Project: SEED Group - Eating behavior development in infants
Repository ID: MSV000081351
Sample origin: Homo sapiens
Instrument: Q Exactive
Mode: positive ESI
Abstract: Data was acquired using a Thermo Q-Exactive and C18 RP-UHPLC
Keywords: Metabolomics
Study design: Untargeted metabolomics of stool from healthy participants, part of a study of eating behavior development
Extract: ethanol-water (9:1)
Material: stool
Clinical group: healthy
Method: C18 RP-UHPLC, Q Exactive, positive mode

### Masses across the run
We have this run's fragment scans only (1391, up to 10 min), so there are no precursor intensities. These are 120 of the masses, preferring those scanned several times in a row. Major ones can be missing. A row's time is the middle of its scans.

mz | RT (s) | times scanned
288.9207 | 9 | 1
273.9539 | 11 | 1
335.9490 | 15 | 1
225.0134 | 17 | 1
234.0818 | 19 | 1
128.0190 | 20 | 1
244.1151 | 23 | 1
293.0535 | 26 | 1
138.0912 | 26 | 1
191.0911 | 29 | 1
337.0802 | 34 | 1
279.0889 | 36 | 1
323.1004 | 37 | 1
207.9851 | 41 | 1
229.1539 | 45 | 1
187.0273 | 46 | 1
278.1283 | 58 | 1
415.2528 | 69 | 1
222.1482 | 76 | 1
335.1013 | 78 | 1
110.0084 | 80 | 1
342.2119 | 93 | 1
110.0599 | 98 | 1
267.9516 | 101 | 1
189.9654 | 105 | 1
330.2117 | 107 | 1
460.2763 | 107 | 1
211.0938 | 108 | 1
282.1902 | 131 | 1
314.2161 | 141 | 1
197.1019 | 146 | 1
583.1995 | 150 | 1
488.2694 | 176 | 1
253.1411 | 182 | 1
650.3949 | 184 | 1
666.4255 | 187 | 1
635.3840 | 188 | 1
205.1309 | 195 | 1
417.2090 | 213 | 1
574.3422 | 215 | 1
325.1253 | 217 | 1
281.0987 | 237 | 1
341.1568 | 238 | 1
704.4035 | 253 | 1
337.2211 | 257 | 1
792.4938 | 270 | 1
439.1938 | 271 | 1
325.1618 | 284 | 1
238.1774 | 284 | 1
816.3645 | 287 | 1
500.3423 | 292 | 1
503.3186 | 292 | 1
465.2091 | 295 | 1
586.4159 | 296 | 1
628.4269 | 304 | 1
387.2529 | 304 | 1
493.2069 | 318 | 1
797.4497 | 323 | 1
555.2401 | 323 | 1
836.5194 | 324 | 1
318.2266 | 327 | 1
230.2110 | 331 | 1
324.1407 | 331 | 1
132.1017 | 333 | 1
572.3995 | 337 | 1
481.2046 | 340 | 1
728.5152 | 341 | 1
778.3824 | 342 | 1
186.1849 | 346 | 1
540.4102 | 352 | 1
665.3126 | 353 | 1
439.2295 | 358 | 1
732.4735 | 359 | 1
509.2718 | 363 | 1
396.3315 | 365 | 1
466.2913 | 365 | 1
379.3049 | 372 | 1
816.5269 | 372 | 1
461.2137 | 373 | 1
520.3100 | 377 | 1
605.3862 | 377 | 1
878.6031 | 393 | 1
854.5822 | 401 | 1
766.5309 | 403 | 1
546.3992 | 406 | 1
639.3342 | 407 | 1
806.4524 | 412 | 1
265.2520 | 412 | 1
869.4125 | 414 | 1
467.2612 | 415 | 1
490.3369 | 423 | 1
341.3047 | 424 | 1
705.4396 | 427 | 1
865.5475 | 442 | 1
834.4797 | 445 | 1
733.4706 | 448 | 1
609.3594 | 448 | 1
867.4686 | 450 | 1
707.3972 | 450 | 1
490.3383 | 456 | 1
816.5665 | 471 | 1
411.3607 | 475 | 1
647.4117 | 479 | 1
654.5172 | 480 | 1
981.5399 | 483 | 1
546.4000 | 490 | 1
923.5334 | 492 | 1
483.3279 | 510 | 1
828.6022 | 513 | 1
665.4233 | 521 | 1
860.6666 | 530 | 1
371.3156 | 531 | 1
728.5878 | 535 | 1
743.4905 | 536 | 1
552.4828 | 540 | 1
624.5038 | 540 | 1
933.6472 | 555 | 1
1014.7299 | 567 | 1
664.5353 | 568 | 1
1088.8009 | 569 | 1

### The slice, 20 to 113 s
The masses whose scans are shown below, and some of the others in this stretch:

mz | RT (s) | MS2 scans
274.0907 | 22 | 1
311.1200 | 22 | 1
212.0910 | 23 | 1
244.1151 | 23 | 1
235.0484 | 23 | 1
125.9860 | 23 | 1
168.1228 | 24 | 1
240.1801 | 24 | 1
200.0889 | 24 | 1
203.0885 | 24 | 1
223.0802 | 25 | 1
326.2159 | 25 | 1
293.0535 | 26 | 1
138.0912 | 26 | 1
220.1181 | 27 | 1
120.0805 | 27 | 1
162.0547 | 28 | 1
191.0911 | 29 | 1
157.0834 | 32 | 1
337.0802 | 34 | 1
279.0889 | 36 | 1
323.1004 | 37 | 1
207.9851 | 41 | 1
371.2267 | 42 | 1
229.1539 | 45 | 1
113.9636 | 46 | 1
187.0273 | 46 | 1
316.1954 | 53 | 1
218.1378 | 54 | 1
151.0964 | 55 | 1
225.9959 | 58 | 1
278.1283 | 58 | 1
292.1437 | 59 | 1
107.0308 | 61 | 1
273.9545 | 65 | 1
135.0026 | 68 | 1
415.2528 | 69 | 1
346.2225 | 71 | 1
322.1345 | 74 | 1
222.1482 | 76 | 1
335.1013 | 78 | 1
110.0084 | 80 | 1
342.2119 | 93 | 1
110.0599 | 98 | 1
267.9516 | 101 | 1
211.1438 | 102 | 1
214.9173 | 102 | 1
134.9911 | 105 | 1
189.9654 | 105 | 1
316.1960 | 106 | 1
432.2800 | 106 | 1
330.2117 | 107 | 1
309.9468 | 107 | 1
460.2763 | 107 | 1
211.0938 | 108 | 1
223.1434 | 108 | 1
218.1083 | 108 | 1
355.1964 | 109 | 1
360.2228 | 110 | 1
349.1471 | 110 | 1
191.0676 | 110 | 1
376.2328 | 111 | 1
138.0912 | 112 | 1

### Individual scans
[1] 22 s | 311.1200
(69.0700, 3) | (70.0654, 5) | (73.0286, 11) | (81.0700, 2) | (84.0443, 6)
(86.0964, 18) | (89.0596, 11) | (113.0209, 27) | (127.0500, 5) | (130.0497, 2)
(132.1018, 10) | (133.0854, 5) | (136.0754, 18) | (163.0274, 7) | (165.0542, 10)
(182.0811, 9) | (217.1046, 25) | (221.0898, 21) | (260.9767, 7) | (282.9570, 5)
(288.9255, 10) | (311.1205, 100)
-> Fragments with one fitting formula: 130.0497 C5H8NO3+, 89.0596 C4H9O2+, 86.0964 C5H12N+, 84.0443 C4H6NO+, 81.0700 C6H9+, 73.0286 C3H5O2+, 70.0654 C4H8N+, 69.0700 C5H9+.

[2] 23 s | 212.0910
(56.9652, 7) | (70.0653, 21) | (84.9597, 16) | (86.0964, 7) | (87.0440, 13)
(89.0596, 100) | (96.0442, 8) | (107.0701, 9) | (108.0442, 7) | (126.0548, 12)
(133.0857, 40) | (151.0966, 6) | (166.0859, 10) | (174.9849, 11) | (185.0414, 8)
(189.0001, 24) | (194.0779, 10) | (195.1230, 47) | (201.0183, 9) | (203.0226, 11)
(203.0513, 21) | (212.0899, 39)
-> Best ion formula, uncertain: C10H14NO4+.

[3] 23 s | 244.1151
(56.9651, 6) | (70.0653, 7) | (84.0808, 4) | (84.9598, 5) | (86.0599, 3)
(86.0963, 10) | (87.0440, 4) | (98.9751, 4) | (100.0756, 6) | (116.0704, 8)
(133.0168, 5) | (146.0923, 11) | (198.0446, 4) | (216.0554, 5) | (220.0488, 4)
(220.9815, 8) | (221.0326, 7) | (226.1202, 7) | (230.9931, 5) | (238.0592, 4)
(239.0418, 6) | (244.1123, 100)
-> Fragments with one fitting formula: 116.0704 C5H10NO2+, 87.0440 C4H7O2+, 86.0963 C5H12N+, 86.0599 C4H8NO+, 84.0808 C5H10N+, 70.0653 C4H8N+.

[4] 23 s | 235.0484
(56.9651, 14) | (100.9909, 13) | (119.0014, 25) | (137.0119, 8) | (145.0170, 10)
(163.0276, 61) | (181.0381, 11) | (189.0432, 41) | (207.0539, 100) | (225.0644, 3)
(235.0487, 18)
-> Reads as metal adduct ion.

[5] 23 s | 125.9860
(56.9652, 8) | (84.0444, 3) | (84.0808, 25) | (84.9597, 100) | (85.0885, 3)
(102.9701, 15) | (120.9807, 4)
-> Reads as inorganic or metal-containing ion.

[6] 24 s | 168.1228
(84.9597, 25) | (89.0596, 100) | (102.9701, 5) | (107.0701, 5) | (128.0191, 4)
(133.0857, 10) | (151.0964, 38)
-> Likely Triethylene glycol, OCCOCCOCCO (C6H14O4, [M+NH4]+). Class: Organooxygen compounds.
Annotated peaks:
  89.0596 C4H9O2+ from *CCOCCO
  107.0701 C4H11O3+ from *OCCOCCO
  151.0964 C6H15O4+ (loss of NH3)
Possible structures for C6H14O4 [M+NH4]+ (probability):
  Triethylene glycol, OCCOCCOCCO 0.81
  other 0.19

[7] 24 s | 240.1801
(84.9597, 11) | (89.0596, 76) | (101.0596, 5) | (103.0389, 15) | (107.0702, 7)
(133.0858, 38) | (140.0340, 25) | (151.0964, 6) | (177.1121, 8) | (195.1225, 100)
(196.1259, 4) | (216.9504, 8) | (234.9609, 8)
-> Likely 3,6,9,12-Tetraoxatetradecan-1-ol, CCOCCOCCOCCOCCO (C10H22O5, [M+NH4]+). Class: Organooxygen compounds.
Annotated peaks:
  89.0596 C4H9O2+
  101.0596 C5H9O2+
  103.0389 C4H7O3+
  107.0702 C4H11O3+ from *OCCOCCO
  151.0964 C6H15O4+ from *OCCOCCOCCO
  177.1121 C8H17O4+
  195.1225 C8H19O5+ (loss of C2H7N)
Possible structures for C10H22O5 [M+NH4]+ (probability):
  3,6,9,12-Tetraoxatetradecan-1-ol, CCOCCOCCOCCOCCO 0.71
  other 0.29

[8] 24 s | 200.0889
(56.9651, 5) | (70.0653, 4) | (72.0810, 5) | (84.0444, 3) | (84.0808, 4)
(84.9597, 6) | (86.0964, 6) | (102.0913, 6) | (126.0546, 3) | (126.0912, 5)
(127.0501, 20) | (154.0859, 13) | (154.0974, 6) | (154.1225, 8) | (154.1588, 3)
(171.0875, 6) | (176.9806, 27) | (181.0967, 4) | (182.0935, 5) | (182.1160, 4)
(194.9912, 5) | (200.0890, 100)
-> Best ion formula, uncertain: C7H15NNaO4+. Another ion of the same compound would help confirm this.

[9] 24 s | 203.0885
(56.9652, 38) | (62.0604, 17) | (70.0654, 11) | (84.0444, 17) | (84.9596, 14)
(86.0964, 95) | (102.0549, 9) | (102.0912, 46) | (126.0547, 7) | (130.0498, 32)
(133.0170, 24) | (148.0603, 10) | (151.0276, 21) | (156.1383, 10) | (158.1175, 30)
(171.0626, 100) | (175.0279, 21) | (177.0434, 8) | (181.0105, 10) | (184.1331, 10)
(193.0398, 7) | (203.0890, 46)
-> Neutral losses: CH4O to 171.0626. Fragments with one fitting formula: 130.0498 C5H8NO3+, 84.0444 C4H6NO+.

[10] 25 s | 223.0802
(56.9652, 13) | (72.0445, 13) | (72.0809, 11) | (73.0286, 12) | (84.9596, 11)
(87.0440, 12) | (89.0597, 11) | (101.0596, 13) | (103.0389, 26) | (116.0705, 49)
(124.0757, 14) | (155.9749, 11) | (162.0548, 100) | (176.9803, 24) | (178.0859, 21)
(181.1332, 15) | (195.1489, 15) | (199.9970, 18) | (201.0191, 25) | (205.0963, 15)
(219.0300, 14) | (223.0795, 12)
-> Fragments with one fitting formula: 116.0705 C5H10NO2+, 103.0389 C4H7O3+, 89.0597 C4H9O2+, 87.0440 C4H7O2+, 73.0286 C3H5O2+, 72.0809 C4H10N+, 72.0445 C3H6NO+.

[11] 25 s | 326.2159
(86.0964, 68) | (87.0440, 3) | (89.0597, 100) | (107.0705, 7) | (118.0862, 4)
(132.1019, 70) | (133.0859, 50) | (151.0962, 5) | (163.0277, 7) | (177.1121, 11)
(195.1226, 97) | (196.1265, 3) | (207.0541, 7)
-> Fragments with one fitting formula: 107.0705 C4H11O3+, 89.0597 C4H9O2+, 86.0964 C5H12N+. Formula candidates: C14H32NO7+, score 0.40.

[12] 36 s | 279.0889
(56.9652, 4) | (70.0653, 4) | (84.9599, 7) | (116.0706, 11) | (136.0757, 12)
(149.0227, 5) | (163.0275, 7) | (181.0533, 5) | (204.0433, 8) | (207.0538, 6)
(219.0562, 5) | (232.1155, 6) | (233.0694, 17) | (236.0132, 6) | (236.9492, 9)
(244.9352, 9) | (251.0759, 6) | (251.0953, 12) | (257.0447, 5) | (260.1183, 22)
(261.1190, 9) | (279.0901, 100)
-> Neutral losses: CO to 251.0953. Fragments with one fitting formula: 70.0653 C4H8N+.

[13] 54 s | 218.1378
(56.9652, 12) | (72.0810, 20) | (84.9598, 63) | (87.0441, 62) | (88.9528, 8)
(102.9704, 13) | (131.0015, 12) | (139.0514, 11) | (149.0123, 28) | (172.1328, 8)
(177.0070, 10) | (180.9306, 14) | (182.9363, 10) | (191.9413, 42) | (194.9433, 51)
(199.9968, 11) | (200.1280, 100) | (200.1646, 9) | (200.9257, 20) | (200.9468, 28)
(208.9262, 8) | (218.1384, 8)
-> Best ion formula, uncertain: C10H20NO4+.

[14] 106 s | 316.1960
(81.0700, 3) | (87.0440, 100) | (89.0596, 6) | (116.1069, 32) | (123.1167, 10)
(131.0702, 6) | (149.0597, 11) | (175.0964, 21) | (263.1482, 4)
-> Fragments with one fitting formula: 123.1167 C9H15+, 89.0596 C4H9O2+, 87.0440 C4H7O2+.

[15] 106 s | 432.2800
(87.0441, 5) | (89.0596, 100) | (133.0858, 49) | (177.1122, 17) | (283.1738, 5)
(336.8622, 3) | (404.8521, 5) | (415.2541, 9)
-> Likely Nonaethylene glycol, OCCOCCOCCOCCOCCOCCOCCOCCOCCO (C18H38O10, [M+NH4]+).
Annotated peaks:
  87.0441 C4H7O2+
  89.0596 C4H9O2+ from *CCOCCO
  177.1122 C8H17O4+ from *CCOCCOCCOCCO
  283.1738 C12H27O7+ from *OCCOCCOCCOCCOCCOCCO
  415.2541 C18H39O10+ (loss of NH3)
Possible structures for C18H38O10 [M+NH4]+ (probability):
  Nonaethylene glycol, OCCOCCOCCOCCOCCOCCOCCOCCOCCO 0.87
  other 0.13

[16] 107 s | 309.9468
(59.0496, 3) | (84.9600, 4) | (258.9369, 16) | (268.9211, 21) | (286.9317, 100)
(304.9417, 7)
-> Reads as inorganic or metal-containing ion.

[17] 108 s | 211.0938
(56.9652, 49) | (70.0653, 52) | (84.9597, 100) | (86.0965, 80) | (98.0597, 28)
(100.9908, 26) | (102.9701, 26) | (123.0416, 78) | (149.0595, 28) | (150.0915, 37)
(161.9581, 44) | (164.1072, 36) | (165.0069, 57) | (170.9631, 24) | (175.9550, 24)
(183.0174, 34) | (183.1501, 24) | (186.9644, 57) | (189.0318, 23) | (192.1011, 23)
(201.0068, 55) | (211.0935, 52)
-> Fragments with one fitting formula: 70.0653 C4H8N+.

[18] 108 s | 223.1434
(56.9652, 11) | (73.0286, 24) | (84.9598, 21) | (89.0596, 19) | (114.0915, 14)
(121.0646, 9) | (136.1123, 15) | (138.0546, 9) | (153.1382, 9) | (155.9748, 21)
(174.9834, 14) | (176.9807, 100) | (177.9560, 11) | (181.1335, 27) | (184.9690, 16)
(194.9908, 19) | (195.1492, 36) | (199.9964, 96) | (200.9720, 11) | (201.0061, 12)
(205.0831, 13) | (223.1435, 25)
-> Best ion formula, uncertain: C12H19N2O2+. This scan alone may not settle the call. Much of the strong signal is not assigned to this ion.

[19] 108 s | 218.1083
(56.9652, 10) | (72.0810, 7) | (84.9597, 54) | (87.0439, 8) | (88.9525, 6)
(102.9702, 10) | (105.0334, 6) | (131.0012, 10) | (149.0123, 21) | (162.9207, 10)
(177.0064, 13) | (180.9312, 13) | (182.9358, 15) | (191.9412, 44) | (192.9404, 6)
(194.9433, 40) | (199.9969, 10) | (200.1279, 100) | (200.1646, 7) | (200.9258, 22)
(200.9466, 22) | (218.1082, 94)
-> Unassigned.

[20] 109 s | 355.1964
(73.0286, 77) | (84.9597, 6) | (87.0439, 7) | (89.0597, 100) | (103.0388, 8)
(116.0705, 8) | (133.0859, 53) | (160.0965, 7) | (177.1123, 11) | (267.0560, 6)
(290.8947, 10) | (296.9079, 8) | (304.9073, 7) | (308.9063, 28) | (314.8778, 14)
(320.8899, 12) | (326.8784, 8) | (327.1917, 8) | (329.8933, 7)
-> Ion C15H31O9+, likely [M+H]+ of C15H30O9; structure open.
Annotated peaks:
  73.0286 C3H5O2+
  87.0439 C4H7O2+
  89.0597 C4H9O2+
  103.0388 C4H7O3+
  177.1123 C8H17O4+
Possible structures for C15H30O9 [M+H]+ (probability):
  O=C(O)CCOCCOCCOCCOCCOCCOCCO 0.27
  O=COCCOCCOCCOCCOCCOCCOCCO (in silico) 0.12
  other 0.61

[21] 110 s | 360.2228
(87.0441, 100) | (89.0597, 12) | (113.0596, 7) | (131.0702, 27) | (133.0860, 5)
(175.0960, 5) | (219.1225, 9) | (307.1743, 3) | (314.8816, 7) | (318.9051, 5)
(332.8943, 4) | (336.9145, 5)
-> Fragments with one fitting formula: 89.0597 C4H9O2+, 87.0441 C4H7O2+.

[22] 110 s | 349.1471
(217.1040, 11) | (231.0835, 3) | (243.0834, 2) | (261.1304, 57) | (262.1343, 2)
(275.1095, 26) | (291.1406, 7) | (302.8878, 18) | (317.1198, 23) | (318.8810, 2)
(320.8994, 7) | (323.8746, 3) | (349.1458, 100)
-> Best ion formula, uncertain: C13H26NaO9+. This scan alone may not settle the call.
Annotated peaks:
  217.1040 C8H18NaO5+
  231.0835 C8H16NaO6+
  261.1304 C10H22NaO6+ (loss of C3H4O3)
  275.1095 C10H20NaO7+ (loss of C3H6O2)
  291.1406 C11H24NaO7+ (loss of C2H2O2)
  317.1198 C12H22NaO8+ (loss of CH4O)
  349.1458 C13H26NaO9+ (precursor)

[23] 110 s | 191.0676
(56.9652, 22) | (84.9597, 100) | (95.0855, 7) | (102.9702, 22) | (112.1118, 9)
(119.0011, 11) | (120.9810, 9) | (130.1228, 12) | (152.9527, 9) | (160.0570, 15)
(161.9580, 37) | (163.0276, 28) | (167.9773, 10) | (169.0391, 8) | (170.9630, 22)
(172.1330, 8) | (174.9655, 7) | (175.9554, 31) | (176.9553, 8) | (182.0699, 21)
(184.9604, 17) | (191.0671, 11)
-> Best ion formula, uncertain: C9H12NaO3+. Another ion of the same compound would help confirm this. Much of the strong signal is not assigned to this ion.

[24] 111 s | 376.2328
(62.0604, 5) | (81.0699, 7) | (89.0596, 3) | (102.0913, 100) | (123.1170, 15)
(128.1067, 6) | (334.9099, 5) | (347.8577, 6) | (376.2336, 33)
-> Best ion formula, uncertain: C18H34NO7+.
Annotated peaks:
  62.0604 C2H8NO+
  81.0699 C6H9+
  102.0913 C5H12NO+
  123.1170 C9H15+
  128.1067 C7H14NO+
  376.2336 C18H34NO7+ (precursor)

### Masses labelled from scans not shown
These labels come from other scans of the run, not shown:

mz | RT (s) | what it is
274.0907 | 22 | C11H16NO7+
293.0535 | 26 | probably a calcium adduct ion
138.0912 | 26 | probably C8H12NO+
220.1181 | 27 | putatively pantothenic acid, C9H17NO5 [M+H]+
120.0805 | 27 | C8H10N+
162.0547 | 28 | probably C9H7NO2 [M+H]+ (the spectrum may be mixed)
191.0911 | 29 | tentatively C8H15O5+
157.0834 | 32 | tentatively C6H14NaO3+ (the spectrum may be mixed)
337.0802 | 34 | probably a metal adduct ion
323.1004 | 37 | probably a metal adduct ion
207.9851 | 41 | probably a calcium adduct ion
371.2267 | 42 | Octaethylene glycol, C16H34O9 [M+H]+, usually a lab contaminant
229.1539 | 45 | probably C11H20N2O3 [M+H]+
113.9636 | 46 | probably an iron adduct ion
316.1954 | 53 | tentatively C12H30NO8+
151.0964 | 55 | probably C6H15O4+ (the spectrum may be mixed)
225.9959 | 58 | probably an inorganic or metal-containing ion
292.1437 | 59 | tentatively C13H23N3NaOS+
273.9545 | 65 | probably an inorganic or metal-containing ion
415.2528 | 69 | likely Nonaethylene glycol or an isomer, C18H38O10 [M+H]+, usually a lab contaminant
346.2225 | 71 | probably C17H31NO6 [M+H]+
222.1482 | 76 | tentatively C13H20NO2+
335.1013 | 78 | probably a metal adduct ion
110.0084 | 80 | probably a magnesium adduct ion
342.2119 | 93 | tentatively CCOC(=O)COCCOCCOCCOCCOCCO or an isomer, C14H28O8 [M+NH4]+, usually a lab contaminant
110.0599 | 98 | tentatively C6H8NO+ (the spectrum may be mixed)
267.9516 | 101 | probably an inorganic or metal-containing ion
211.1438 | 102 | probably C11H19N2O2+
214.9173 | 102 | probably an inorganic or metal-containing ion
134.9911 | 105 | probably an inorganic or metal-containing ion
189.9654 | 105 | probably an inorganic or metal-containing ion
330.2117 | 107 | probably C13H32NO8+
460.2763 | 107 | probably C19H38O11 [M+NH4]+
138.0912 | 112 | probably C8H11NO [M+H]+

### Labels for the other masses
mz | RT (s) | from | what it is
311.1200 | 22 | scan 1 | no label
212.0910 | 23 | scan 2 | tentatively C10H14NO4+
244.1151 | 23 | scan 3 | no label
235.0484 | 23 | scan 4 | probably a metal adduct ion
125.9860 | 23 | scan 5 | probably an inorganic or metal-containing ion
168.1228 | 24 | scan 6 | likely Triethylene glycol, C6H14O4 [M+NH4]+, usually a lab contaminant
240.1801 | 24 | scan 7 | likely 3,6,9,12-Tetraoxatetradecan-1-ol, C10H22O5 [M+NH4]+, usually a lab contaminant
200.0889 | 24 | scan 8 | tentatively C7H15NNaO4+
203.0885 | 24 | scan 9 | no label
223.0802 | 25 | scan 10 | no label
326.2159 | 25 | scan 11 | no label
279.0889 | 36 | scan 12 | no label
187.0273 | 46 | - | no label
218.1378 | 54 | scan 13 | tentatively C10H20NO4+
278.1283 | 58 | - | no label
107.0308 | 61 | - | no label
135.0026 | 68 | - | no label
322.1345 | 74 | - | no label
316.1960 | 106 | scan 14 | no label
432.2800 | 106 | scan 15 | likely Nonaethylene glycol, C18H38O10 [M+NH4]+, usually a lab contaminant
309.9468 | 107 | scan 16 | probably an inorganic or metal-containing ion
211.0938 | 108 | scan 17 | no label
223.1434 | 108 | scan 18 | tentatively C12H19N2O2+ (the spectrum may be mixed)
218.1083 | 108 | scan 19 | no label
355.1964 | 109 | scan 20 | probably C15H30O9 [M+H]+
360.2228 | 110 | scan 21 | no label
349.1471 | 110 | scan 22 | tentatively C13H26NaO9+
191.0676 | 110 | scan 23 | tentatively C9H12NaO3+ (the spectrum may be mixed)
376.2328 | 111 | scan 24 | tentatively C18H34NO7+